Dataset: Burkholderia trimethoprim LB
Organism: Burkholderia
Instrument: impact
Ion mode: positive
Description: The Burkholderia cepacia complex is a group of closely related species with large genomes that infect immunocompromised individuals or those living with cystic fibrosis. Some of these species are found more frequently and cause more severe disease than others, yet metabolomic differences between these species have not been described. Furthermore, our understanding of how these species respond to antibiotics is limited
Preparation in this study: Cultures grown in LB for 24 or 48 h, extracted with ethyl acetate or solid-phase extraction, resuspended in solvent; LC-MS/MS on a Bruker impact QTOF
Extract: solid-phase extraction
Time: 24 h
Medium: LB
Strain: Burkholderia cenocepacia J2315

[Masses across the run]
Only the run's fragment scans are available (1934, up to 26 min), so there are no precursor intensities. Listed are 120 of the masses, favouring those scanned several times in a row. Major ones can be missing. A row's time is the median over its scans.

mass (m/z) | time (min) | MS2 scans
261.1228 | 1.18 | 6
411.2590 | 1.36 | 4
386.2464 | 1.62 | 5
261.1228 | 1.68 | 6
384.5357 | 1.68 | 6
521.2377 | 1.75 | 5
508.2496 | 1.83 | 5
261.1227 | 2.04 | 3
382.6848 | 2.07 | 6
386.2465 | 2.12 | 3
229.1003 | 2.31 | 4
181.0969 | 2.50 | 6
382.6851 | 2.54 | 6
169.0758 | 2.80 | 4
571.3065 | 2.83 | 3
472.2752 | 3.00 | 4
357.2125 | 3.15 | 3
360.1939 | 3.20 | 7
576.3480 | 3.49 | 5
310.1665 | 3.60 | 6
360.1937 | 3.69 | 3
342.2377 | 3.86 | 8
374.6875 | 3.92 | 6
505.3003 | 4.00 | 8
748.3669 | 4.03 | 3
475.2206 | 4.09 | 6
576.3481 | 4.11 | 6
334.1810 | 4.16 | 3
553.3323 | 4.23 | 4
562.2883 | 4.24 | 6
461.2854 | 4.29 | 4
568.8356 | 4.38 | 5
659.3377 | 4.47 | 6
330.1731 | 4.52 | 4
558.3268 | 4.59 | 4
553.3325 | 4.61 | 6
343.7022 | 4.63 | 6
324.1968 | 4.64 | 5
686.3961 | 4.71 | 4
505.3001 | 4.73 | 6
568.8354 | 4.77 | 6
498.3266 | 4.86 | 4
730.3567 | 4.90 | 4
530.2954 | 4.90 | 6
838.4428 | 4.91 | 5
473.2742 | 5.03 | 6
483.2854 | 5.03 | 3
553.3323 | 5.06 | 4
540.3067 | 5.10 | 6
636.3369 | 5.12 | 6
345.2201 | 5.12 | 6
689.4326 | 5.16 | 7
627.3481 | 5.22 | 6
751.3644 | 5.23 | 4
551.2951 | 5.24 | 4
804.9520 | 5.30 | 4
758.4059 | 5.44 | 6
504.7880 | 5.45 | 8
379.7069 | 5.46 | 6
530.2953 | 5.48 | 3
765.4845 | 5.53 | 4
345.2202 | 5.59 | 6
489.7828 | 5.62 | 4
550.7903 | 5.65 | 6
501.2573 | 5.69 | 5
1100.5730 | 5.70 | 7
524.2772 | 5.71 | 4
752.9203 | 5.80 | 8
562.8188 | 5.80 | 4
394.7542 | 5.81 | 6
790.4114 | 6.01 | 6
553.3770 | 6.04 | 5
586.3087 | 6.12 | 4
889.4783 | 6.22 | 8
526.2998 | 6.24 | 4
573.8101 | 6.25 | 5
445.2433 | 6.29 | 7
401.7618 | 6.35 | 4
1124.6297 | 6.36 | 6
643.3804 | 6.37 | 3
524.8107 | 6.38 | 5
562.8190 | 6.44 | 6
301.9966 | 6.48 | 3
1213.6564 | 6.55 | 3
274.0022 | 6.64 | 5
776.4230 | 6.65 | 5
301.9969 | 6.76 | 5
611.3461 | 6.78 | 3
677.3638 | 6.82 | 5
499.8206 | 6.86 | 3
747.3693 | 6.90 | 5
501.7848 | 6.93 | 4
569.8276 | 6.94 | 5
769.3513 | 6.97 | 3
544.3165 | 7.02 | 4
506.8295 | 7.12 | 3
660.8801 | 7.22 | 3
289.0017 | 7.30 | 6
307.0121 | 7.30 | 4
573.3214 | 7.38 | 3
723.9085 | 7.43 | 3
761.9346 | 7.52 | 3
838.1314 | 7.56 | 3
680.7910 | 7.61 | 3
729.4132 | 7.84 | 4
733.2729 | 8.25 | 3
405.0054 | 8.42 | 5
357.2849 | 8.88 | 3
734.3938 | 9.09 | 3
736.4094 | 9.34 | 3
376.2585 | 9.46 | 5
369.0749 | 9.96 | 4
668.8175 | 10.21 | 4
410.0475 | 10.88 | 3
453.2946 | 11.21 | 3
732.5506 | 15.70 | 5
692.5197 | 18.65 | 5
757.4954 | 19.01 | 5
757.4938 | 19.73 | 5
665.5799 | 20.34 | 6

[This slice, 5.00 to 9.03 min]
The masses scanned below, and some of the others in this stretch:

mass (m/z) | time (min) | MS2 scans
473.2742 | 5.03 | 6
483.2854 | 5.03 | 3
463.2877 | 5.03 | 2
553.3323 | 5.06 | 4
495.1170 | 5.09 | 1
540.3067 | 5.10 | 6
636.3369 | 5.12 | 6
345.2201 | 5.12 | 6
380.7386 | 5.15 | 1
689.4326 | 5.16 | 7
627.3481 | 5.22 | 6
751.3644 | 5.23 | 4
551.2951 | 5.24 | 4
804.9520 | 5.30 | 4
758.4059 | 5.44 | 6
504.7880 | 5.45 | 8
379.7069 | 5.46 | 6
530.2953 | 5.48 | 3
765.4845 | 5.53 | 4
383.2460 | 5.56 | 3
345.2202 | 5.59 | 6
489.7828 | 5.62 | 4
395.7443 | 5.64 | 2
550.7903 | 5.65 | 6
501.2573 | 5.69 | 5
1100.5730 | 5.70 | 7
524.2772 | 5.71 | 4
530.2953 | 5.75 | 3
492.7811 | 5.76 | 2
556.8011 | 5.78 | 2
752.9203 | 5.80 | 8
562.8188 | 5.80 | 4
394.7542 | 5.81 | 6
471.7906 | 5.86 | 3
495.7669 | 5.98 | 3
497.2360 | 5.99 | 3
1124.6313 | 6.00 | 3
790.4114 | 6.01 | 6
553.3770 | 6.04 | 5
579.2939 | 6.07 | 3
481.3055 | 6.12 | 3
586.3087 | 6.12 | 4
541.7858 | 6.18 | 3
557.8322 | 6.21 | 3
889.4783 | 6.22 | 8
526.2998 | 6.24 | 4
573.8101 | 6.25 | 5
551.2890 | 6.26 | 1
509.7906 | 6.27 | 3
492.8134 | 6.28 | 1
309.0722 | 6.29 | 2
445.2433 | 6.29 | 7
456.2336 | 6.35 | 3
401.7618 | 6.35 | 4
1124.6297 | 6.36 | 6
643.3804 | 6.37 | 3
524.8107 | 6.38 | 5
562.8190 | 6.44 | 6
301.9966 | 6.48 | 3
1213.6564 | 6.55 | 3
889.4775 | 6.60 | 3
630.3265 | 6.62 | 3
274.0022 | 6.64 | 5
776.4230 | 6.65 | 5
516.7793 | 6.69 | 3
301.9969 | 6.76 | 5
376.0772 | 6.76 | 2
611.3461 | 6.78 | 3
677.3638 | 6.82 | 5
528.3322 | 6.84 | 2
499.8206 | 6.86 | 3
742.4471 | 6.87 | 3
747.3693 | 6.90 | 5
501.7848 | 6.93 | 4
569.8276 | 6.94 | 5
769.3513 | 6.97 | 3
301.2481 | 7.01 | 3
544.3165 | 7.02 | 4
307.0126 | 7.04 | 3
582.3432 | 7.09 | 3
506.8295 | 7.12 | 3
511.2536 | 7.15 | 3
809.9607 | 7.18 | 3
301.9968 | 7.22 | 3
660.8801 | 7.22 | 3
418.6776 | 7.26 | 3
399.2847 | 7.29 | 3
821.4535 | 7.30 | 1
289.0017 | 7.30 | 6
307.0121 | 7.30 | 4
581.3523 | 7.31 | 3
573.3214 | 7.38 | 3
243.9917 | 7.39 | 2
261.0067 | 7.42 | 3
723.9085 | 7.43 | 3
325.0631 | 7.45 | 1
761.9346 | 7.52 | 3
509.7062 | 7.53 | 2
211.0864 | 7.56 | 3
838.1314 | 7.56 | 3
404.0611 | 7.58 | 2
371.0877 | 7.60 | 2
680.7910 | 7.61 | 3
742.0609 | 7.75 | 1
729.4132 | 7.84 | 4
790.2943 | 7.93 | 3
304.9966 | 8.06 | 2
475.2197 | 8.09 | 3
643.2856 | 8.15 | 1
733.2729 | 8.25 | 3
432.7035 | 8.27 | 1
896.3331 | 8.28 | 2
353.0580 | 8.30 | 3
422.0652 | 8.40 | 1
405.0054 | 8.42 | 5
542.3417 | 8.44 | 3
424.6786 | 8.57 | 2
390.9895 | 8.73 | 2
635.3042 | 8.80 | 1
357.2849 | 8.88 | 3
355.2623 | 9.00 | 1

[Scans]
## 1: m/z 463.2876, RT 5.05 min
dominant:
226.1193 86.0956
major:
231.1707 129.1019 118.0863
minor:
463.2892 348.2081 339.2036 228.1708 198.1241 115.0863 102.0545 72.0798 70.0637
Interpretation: Best ion formula, uncertain: C22H40N4NaO5+. This spectrum alone may not be enough to confirm it. Confidence 0.60.
Peaks: 86.0956: C5H12N+ | 102.0545: C4H8NO2+ | 115.0863: C5H11N2O+ | 118.0863: C5H12NO2+ | 129.1019: C6H13N2O+ | 198.1241: C9H16N3O2+ | 226.1193: C10H16N3O3+ | 228.1708: C11H22N3O2+ | 231.1707: C11H23N2O3+

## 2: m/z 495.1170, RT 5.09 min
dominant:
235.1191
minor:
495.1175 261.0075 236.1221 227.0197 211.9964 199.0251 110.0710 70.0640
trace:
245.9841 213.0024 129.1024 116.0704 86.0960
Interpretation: By mass alone: 110.0710 C5H8N3+, 86.0960 C5H12N+. Tentative formulas, best first: C20H23N4O9S+, score 0.11. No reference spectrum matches.

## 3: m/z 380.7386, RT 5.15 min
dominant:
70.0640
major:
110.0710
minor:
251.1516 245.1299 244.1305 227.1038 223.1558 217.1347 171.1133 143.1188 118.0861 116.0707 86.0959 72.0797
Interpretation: By mass alone: 171.1133 C8H15N2O2+, 118.0861 C5H12NO2+, 116.0707 C5H10NO2+, 110.0710 C5H8N3+, 86.0959 C5H12N+. Commonly read as 110.0710 (histidine immonium), 86.0959 (leucine or isoleucine immonium), though other structures fit. Formula: undetermined. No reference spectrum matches.

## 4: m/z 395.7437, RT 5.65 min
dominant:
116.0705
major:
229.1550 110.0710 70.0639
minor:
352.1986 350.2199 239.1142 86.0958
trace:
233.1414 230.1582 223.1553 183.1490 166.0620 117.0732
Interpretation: By mass alone: 116.0705 C5H10NO2+, 110.0710 C5H8N3+. Commonly read as 110.0710 (histidine immonium), though other structures fit. Formula: undetermined. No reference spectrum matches.

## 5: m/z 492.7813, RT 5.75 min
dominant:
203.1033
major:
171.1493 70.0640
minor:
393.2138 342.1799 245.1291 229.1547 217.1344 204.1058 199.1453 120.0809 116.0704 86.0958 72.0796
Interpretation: By mass alone: 171.1493 C9H19N2O+, 120.0809 C8H10N+, 116.0704 C5H10NO2+. Commonly read as 120.0809 (phenylalanine immonium), though other structures fit. Formula: undetermined. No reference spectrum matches.

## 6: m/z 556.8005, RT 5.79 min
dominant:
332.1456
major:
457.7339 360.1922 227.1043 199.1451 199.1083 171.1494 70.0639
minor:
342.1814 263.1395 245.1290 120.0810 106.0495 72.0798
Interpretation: By mass alone: 171.1494 C9H19N2O+, 120.0810 C8H10N+, 106.0495 C3H8NO3+. Commonly read as 120.0810 (phenylalanine immonium), though other structures fit. Formula: undetermined. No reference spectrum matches.

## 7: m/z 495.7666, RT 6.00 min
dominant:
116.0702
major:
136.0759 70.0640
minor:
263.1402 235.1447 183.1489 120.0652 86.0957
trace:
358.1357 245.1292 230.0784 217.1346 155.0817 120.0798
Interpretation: By mass alone: 155.0817 C7H11N2O2+, 136.0759 C8H10NO+, 120.0652 C4H10NO3+, 116.0702 C5H10NO2+. Commonly read as 136.0759 (tyrosine immonium), though other structures fit. Formula: undetermined. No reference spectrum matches.

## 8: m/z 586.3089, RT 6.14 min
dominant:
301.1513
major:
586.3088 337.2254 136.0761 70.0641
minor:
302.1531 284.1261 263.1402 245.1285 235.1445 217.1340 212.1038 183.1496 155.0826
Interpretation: By mass alone: 136.0761 C8H10NO+. Commonly read as 136.0761 (tyrosine immonium), though other structures fit. Formula: undetermined. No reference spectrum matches.

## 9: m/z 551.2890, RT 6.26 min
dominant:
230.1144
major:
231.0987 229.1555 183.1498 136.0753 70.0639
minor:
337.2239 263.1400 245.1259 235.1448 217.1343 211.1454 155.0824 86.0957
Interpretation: Formula: undetermined. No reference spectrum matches.

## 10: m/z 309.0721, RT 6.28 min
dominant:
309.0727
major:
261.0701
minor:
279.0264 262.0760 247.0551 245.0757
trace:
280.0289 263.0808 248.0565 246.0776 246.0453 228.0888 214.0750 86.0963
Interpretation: Mass differences fit CH4S to 261.0701. By mass alone: 86.0963 C5H12N+. Formula: undetermined. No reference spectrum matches.

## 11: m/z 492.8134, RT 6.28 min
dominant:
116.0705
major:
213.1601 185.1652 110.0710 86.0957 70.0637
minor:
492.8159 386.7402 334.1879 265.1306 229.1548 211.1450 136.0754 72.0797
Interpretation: By mass alone: 136.0754 C8H10NO+, 116.0705 C5H10NO2+, 110.0710 C5H8N3+. Commonly read as 110.0710 (histidine immonium), though other structures fit. Formula: undetermined. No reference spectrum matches.

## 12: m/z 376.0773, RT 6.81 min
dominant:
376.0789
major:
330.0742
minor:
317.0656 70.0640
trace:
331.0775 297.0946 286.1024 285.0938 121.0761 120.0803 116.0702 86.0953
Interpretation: By mass alone: 121.0761 C7H9N2+, 120.0803 C8H10N+, 116.0702 C5H10NO2+. Formula: undetermined. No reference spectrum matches.

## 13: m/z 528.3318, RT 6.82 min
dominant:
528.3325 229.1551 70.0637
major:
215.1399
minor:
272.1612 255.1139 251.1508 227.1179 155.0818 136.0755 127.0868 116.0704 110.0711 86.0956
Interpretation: By mass alone: 155.0818 C7H11N2O2+, 136.0755 C8H10NO+, 127.0868 C6H11N2O+, 116.0704 C5H10NO2+, 110.0711 C5H8N3+. Commonly read as 136.0755 (tyrosine immonium), 110.0711 (histidine immonium), though other structures fit. Formula: undetermined. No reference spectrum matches.

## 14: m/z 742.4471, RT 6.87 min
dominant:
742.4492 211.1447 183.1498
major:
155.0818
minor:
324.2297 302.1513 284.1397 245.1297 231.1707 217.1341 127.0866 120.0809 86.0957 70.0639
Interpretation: C38H60N7O8+; most likely C38H59N7O8 as [M+H]+. No structure assigned. Confidence 0.97. Likely class: Polypeptides.
Peaks: 86.0957: C5H12N+ | 120.0809: C8H10N+ | 127.0866: C6H11N2O+ | 155.0818: C7H11N2O2+ | 183.1498: C10H19N2O+ | 211.1447: C11H19N2O2+ | 217.1341: C13H17N2O+ | 231.1707: C11H23N2O3+ | 284.1397: C16H18N3O2+ | 302.1513: C18H22O4+• | 742.4492: precursor
Chance of each structure for C38H59N7O8 [M+H]+: CCC(C)C(NC(=O)C(NC(=O)C1CCCN1C(=O)C(Cc1ccccc1)NC(=O)C1CCCN1C(=O)CN)C(C)CC)C(=O)NC(C(=O)O)C(C)C, p=48% | CCC(C)C(NC(=O)C1CCCN1C(=O)C(Cc1ccccc1)NC(=O)C1CCCN1C(=O)CN)C(=O)NC(CC(C)C)C(=O)NC(C(=O)O)C(C)C, p=12% | something else, p=40%

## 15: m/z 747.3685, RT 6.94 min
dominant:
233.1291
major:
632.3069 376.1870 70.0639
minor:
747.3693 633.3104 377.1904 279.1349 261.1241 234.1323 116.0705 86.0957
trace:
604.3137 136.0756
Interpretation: C39H51N6O9+; most likely C39H50N6O9 as [M+H]+. No structure assigned. Confidence 0.99. Likely class: Polypeptides.
Peaks: 86.0957: C5H12N+ | 116.0705: C5H10NO2+ | 136.0756: C8H10NO+ | 233.1291: C13H17N2O2+ | 261.1241: C14H17N2O3+ | 376.1870: C19H26N3O5+ | 604.3137: C33H42N5O6+ | 632.3069: C34H42N5O7+ | 747.3693: precursor
Chance of each structure for C39H50N6O9 [M+H]+: CC(C)CC(NC(=O)C(Cc1ccccc1)NC(=O)C1CCC(=O)N1)C(=O)N1CCCC1C(=O)NC(Cc1ccc(O)cc1)C(=O)N1CCCC1C(=O)O (in silico), p=16% | something else, p=84%

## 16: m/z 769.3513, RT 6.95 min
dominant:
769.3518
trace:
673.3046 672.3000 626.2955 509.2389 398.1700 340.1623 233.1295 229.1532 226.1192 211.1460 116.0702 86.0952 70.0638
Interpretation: Comes out with scan 15, and together they fit one molecule, C39H50N6O9, as [M+H]+ there and [M+Na]+ here. The ion is then C39H50N6NaO9+.
Peaks: 116.0702: C5H10NO2+ | 226.1192: C10H16N3O3+ | 672.3000: C34H43N5NaO8+ loss of C5H7NO | 769.3518: precursor

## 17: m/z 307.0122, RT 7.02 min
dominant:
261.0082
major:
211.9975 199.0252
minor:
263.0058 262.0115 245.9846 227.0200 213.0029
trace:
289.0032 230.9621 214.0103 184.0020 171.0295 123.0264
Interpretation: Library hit: CSc1c(O)c(SC)c(SC)c(O)c1CC(=O)O; C11H14O4S3; [M+H]+.
Peaks: 171.0295: C8H11S2+ | 199.0252: C9H11OS2+ | 227.0200: C10H11O2S2+ loss of CH4O2S | 245.9846: C9H10O2S3+• | 261.0082: C10H13O2S3+ loss of CH2O2 | 289.0032: C11H13O3S3+ loss of H2O

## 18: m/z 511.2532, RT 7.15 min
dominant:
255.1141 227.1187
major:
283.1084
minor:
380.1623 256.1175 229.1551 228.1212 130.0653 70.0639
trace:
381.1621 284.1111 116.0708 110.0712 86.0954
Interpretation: C27H35N4O6+; most likely C27H34N4O6 as [M+H]+. No structure assigned. Confidence 0.97.
Peaks: 130.0653: C9H8N+ | 227.1187: C14H15N2O+ | 229.1551: C11H21N2O3+ | 283.1084: C16H15N2O3+

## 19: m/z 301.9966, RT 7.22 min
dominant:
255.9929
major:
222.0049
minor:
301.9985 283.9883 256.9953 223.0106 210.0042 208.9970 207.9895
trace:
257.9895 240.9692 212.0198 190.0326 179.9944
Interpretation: C11H12NO3S3+; most likely C11H11NO3S3 as [M+H]+. No structure assigned. Confidence 0.98.
Peaks: 179.9944: C8H6NS2+ | 190.0326: C10H8NOS+ | 207.9895: C9H6NOS2+ loss of C2H6O2S | 208.9970: C9H7NOS2+• | 210.0042: C9H8NOS2+ loss of C2H4O2S | 212.0198: C9H10NOS2+ loss of C2H2O2S | 222.0049: C10H8NOS2+ loss of CH4O2S | 255.9929: C10H10NOS3+ loss of CH2O2 | 301.9985: precursor

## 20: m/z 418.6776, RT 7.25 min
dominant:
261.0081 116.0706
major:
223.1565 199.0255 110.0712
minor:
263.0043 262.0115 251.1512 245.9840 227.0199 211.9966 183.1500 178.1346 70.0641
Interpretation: By mass alone: 116.0706 C5H10NO2+, 110.0712 C5H8N3+. Commonly read as 110.0712 (histidine immonium), though other structures fit. Formula: undetermined. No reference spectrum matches.

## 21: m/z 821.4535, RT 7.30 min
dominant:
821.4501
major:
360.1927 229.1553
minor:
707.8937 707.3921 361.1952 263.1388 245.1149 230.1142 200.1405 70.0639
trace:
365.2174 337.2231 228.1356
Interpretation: Formula: undetermined. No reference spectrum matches.

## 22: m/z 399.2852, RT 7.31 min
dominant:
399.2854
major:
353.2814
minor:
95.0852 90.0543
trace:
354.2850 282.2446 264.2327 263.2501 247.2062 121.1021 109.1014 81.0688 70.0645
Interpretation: C21H39N2O5+; most likely C21H38N2O5 as [M+H]+. No structure assigned. Confidence 0.77. Likely class: Carboxylic acids and derivatives.
Peaks: 70.0645: C4H8N+ | 90.0543: C3H8NO2+ | 95.0852: C7H11+ | 109.1014: C8H13+ | 121.1021: C9H13+ | 247.2062: C17H27O+ | 264.2327: C17H30NO+ | 399.2854: precursor

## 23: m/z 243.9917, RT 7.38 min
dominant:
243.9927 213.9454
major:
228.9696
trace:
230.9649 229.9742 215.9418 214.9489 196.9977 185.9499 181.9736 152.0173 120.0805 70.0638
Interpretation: C9H10NOS3+; most likely C9H9NOS3 as [M+H]+. No structure assigned. Confidence 0.99.
Peaks: 120.0805: C8H10N+ | 152.0173: C7H6NOS+ loss of C2H4S2 | 181.9736: C7H4NOS2+ loss of C2H6S | 185.9499: C6H4NS3+ loss of C3H6O | 213.9454: C7H4NOS3+ loss of C2H6 | 243.9927: precursor
Chance of each structure for C9H9NOS3 [M+H]+: CSc1nc2ccc(O)c(SC)c2s1 (in silico), p=8% | CSc1cc(O)c2nc(SC)sc2c1 (in silico), p=5% | CSc1nc2c(SC)cc(O)cc2s1 (in silico), p=3% | something else, p=84%

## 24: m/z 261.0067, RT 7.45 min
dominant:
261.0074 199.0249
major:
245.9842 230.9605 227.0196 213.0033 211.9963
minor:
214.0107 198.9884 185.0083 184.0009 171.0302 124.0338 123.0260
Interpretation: Composition C10H13O2S3+; not identified further. Confidence 1.00.
Peaks: 123.0260: C7H7S+ | 124.0338: C7H8S+• | 171.0302: C8H11S2+ loss of C2H2O2S | 184.0009: C8H8OS2+• | 185.0083: C8H9OS2+ loss of C2H4OS | 198.9884: C8H7O2S2+ loss of C2H6S | 199.0249: C9H11OS2+ loss of CH2OS | 211.9963: C9H8O2S2+• | 213.0033: C9H9O2S2+ loss of CH4S | 227.0196: C10H11O2S2+ loss of H2S | 230.9605: C8H7O2S3+ loss of C2H6 | 245.9842: C9H10O2S3+• | 261.0074: precursor

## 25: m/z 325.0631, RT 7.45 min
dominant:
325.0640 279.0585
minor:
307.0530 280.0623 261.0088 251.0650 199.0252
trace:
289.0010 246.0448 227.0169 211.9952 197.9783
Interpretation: C17H13N2O3S+; most likely C17H12N2O3S as [M+H]+. No structure assigned. Confidence 0.91.
Peaks: 227.0169: C13H7O2S+ loss of C4H6N2O | 279.0585: C16H11N2OS+ loss of CH2O2 | 307.0530: C17H11N2O2S+ loss of H2O | 325.0640: precursor

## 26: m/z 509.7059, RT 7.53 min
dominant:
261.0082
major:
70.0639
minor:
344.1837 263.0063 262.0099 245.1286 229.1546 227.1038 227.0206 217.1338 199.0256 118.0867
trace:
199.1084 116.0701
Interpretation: By mass alone: 118.0867 C5H12NO2+, 116.0701 C5H10NO2+. Formula: undetermined. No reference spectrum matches.

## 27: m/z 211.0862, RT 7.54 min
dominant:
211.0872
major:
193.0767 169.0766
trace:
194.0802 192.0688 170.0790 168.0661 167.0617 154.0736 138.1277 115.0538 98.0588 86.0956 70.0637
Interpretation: Tentatively 1-acetyl beta carboline, CC(=O)c1nccc2c1[nH]c1ccccc12 (C13H10N2O, [M+H]+). This spectrum alone may not be enough to confirm it. Confidence 0.64.
Peaks: 115.0538: C9H7+ loss of C4H4N2O | 169.0766: C11H9N2+ loss of C2H2O | 193.0767: C13H9N2+ loss of H2O | 211.0872: precursor
Chance of each structure for C13H10N2O [M+H]+: 1-acetyl beta carboline, CC(=O)c1nccc2c1[nH]c1ccccc12, p=64% | something else, p=36%

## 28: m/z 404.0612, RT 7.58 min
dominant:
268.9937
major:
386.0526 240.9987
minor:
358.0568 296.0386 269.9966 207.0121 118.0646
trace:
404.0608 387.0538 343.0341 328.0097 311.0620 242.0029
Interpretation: Best ion formula, uncertain: C19H18NO5S2+. Confidence 0.66.
Peaks: 118.0646: C8H8N+ | 207.0121: C10H7O3S+ | 240.9987: C10H9O3S2+ | 268.9937: C11H9O4S2+ | 296.0386: C16H10NO3S+ | 328.0097: C16H10NO3S2+ loss of C3H8O2 | 358.0568: C18H16NO3S2+ loss of CH2O2 | 386.0526: C19H16NO4S2+ loss of H2O | 404.0608: precursor

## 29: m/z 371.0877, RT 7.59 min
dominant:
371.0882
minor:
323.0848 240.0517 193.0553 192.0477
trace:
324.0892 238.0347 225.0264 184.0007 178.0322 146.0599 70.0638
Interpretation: Mass differences fit CH4S to 323.0848. Tentative formulas, best first: C19H19N2O2S2+, score 0.68. If right, neutral C19H18N2O2S2, [M+H]+. Under C19H19N2O2S2+: assigned ions: 323.0848 C18H15N2O2S+, 240.0517 C11H14NOS2+, 238.0347 C11H12NOS2+, 192.0477 C10H10NOS+, 178.0322 C9H8NOS+, 146.0599 C9H8NO+. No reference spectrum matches.

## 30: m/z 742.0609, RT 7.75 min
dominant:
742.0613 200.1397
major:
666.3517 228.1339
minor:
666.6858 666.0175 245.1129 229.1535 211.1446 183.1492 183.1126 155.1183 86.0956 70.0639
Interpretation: By mass alone: 155.1183 C8H15N2O+. Formula: undetermined. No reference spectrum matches.

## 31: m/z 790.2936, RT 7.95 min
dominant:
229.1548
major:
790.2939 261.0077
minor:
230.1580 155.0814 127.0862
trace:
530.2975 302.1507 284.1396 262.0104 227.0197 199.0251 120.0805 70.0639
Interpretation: By mass alone: 155.0814 C7H11N2O2+, 127.0862 C6H11N2O+. Formula: undetermined. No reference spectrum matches.

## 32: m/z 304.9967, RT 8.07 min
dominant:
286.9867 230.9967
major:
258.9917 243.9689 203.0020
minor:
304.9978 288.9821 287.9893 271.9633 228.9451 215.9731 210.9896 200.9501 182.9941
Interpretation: Best ion formula, uncertain: C11H13O4S3+. Confidence 0.59.
Peaks: 182.9941: C8H7OS2+ | 200.9501: C7H5OS3+ | 203.0020: C8H11S3+ | 215.9731: C8H8OS3+• | 228.9451: C8H5O2S3+ loss of C3H8O2 | 230.9967: C9H11OS3+ loss of C2H2O3 | 243.9689: C9H8O2S3+• | 258.9917: C10H11O2S3+ loss of CH2O2 | 271.9633: C10H8O3S3+• | 286.9867: C11H11O3S3+ loss of H2O | 304.9978: precursor
Chance of each structure for C11H12O4S3 [M+H]+: CSC1=C(CC(=O)O)C(=O)C(SC)=C(SC)C1=O (in silico), p=12% | something else, p=88%

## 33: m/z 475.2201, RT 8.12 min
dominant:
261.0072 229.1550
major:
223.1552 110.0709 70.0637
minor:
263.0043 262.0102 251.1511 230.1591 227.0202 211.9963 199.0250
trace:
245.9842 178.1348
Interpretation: Best ion formula, uncertain: C20H35N4O7S+. This spectrum alone may not be enough to confirm it. Confidence 0.51.
Peaks: 110.0709: C5H8N3+ | 178.1348: C10H16N3+ | 211.9963: C3H6N3O6S+ | 223.1552: C11H19N4O+ | 229.1550: C11H21N2O3+ | 251.1511: C12H19N4O2+

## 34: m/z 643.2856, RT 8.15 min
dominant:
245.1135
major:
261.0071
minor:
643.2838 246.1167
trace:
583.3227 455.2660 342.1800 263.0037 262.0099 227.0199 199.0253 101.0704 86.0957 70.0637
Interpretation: Level 4: C32H40F2N6O4S | [M+H]+.
Peaks: 583.3227: C31H41F2N6O3+ loss of COS | 643.2838: precursor

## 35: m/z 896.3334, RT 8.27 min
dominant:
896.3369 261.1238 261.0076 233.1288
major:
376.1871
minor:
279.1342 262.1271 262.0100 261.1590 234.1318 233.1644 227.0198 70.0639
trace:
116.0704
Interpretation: By mass alone: 116.0704 C5H10NO2+. Formula: undetermined. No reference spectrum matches.

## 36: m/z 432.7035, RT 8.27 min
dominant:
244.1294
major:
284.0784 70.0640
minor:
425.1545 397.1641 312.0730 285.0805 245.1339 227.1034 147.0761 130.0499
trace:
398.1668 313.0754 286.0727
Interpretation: By mass alone: 147.0761 C5H11N2O3+, 130.0499 C5H8NO3+. Formula: undetermined. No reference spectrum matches.

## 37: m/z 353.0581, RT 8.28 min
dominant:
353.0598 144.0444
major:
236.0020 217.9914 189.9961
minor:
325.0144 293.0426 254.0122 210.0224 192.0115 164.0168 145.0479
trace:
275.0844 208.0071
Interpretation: C18H13N2O4S+; most likely C18H12N2O4S as [M+H]+. No structure assigned. Confidence 0.98.
Peaks: 144.0444: C9H6NO+ | 164.0168: C8H6NOS+ | 192.0115: C9H6NO2S+ | 208.0071: C9H6NO3S+ | 210.0224: C9H8NO3S+ | 236.0020: C10H6NO4S+ | 353.0598: precursor

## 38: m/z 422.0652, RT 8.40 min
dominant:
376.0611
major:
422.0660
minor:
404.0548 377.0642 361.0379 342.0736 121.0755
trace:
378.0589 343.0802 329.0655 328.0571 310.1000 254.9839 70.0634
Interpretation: Mass differences fit H2O to 404.0548, CH2O2 to 376.0611. By mass alone: 121.0755 C7H9N2+. Formula: undetermined. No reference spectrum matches.

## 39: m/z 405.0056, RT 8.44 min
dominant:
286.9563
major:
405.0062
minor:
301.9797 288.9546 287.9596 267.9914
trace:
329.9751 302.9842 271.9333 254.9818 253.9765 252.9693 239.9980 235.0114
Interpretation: Reads as inorganic or metal-containing ion. Confidence 0.80.

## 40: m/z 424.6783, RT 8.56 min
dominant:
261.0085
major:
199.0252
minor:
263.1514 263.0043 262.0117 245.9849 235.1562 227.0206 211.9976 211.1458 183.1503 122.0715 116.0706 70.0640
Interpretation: By mass alone: 122.0715 C6H8N3+, 116.0706 C5H10NO2+. Formula: undetermined. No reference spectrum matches.

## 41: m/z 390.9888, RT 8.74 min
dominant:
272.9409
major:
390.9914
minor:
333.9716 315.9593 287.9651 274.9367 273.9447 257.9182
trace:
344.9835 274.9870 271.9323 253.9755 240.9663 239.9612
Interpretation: Reads as inorganic or metal-containing ion. Confidence 0.80.

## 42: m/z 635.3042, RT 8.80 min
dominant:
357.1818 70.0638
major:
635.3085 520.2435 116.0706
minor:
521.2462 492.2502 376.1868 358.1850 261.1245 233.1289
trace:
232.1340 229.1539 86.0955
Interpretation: C34H43N4O8+; most likely C34H42N4O8 as [M+H]+. No structure assigned. Confidence 0.75.
Peaks: 86.0955: C5H12N+ | 116.0706: C5H10NO2+ | 229.1539: C11H21N2O3+ | 232.1340: C14H18NO2+ | 233.1289: C13H17N2O2+ | 357.1818: C20H25N2O4+ | 376.1868: C19H26N3O5+ | 492.2502: C28H34N3O5+ | 520.2435: C29H34N3O6+ | 635.3085: precursor

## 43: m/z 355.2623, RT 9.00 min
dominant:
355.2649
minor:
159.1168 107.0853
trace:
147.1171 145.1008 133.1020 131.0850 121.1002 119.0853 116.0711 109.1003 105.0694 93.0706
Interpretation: Composition C24H35O2+; not identified further. Confidence 1.00.
Peaks: 93.0706: C7H9+ | 105.0694: C8H9+ | 107.0853: C8H11+ | 109.1003: C8H13+ | 119.0853: C9H11+ | 131.0850: C10H11+ | 133.1020: C10H13+ | 145.1008: C11H13+ | 147.1171: C11H15+ | 159.1168: C12H15+ | 355.2649: precursor
Chance of each structure for C24H38O4 [M+H-2H2O]+: Apocholic acid, CC(CCC(=O)O)C1CCC2=C3CCC4CC(O)CCC4(C)C3CC(O)C21C, p=18% | 7alpha,12alpha-Dihydroxy-5beta-chol-3-en-24-oic Acid, CC(CCC(=O)O)C1CCC2C3C(O)CC4C=CCCC4(C)C3CC(O)C12C, p=6% | CC(CCC(=O)O)=C1CCC2C3C(O)CC4CC(O)CCC4(C)C3CCC12C, p=4% | something else, p=72%

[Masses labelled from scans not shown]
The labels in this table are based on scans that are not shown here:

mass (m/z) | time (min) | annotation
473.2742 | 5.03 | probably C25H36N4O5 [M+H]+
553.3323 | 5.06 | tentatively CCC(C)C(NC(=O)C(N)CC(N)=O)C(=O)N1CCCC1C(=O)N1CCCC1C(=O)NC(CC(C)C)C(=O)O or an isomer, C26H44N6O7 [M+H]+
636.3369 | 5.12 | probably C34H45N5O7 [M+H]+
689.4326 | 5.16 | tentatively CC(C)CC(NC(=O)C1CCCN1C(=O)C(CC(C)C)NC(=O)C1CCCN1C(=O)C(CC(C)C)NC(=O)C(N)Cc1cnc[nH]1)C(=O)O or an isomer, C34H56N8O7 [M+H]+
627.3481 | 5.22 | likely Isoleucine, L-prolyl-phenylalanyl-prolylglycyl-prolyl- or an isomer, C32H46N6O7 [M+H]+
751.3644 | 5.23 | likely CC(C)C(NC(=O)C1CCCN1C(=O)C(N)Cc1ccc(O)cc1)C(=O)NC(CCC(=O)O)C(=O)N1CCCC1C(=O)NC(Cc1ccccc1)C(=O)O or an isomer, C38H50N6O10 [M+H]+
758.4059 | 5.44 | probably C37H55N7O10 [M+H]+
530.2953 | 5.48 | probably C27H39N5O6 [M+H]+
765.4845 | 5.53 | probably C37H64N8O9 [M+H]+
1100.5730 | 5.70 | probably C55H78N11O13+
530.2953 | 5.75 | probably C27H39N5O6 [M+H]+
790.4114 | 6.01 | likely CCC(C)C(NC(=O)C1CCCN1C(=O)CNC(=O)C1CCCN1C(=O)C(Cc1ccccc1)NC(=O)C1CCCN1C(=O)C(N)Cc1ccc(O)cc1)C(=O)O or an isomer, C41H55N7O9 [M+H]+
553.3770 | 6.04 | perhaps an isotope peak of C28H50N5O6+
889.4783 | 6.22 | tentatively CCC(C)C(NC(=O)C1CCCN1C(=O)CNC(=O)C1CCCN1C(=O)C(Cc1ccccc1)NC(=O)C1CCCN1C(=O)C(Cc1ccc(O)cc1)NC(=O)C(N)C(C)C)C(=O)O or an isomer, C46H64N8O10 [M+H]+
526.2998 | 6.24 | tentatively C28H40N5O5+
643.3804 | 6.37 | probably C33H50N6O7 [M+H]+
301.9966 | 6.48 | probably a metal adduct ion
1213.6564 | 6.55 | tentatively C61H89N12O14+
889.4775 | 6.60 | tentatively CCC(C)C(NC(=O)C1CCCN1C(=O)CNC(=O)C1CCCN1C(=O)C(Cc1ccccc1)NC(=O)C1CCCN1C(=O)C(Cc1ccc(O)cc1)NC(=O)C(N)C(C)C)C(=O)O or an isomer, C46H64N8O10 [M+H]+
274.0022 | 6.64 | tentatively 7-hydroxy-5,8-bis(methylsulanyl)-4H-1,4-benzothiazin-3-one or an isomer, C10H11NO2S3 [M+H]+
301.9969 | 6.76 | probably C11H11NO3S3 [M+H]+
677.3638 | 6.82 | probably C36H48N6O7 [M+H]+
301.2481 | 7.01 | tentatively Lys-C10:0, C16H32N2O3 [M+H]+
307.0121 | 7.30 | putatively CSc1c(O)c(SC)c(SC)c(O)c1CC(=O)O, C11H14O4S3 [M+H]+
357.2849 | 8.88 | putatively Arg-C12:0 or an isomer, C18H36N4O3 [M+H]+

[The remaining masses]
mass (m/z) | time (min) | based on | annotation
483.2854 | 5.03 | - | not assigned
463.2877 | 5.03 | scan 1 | tentatively C22H40N4NaO5+
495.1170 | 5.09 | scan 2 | not assigned
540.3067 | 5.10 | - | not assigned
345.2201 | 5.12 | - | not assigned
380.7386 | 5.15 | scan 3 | not assigned
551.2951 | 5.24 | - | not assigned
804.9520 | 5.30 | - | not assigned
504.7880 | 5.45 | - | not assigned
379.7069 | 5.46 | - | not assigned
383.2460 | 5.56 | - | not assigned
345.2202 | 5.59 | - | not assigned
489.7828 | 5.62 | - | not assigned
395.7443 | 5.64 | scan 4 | not assigned
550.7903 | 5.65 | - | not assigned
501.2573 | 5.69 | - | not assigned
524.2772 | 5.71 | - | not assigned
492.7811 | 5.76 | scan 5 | not assigned
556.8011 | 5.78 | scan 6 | not assigned
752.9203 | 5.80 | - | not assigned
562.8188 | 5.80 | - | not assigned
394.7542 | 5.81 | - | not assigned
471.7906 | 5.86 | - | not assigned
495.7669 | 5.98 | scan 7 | not assigned
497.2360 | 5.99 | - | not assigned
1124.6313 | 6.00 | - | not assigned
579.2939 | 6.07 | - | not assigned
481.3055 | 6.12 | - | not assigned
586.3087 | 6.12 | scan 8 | not assigned
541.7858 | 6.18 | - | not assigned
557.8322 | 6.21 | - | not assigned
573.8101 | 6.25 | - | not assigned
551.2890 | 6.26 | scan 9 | not assigned
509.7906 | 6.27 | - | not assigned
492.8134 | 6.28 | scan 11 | not assigned
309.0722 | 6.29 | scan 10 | not assigned
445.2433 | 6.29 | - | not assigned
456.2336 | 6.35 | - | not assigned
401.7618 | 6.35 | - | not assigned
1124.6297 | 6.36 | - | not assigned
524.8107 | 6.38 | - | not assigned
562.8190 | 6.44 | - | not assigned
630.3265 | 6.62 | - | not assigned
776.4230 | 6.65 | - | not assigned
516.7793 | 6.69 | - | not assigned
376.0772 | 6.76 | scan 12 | not assigned
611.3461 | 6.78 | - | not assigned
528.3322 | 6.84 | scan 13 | not assigned
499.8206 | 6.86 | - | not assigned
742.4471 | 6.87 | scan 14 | probably C38H59N7O8 [M+H]+
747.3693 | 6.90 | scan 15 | probably C39H50N6O9 [M+H]+
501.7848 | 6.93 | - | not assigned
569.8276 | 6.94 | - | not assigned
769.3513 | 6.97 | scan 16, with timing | probably [M+Na]+ of the molecule that gives 747.3693 (C39H50N6O9)
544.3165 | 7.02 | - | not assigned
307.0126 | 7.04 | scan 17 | putatively CSc1c(O)c(SC)c(SC)c(O)c1CC(=O)O, C11H14O4S3 [M+H]+
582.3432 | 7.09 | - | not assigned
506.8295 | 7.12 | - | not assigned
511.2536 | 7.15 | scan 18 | probably C27H34N4O6 [M+H]+
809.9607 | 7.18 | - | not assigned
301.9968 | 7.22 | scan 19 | probably C11H11NO3S3 [M+H]+
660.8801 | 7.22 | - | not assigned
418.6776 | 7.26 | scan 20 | not assigned
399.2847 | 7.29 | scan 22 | probably C21H38N2O5 [M+H]+
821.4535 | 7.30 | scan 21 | not assigned
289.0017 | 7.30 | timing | probably [M+H-H2O]+ of the molecule that gives 307.0121 (putatively CSc1c(O)c(SC)c(SC)c(O)c1CC(=O)O)
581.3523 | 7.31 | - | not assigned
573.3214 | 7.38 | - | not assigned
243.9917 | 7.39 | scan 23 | probably C9H9NOS3 [M+H]+
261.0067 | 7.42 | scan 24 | C10H13O2S3+
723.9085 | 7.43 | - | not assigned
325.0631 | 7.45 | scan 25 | probably C17H12N2O3S [M+H]+
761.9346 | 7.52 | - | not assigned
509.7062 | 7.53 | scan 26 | not assigned
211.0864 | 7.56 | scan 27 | tentatively 1-acetyl beta carboline, C13H10N2O [M+H]+
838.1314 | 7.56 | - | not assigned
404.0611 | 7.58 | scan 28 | tentatively C19H18NO5S2+
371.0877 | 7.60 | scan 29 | not assigned
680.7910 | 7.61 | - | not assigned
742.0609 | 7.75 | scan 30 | not assigned
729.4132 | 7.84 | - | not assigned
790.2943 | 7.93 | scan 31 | not assigned
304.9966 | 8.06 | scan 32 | tentatively C11H13O4S3+
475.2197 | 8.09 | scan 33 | tentatively C20H35N4O7S+
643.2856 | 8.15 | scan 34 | probably C32H40F2N6O4S [M+H]+
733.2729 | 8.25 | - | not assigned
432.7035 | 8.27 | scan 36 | not assigned
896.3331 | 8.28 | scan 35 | not assigned
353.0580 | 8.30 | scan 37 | probably C18H12N2O4S [M+H]+
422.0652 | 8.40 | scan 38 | not assigned
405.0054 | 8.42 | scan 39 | probably an inorganic or metal-containing ion
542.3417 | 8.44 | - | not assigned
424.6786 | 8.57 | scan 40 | not assigned
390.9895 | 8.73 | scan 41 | probably an inorganic or metal-containing ion
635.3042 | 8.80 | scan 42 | probably C34H42N4O8 [M+H]+
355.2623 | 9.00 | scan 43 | C24H35O2+

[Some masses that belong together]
- At 6.90 min, 2 masses probably come from one molecule, C39H50N6O9: 747.3693 [M+H]+ and 769.3513 [M+Na]+.
- At 7.30 min, 2 masses probably come from one molecule, putatively CSc1c(O)c(SC)c(SC)c(O)c1CC(=O)O (C11H14O4S3): 307.0121 [M+H]+ and 289.0017 [M+H-H2O]+.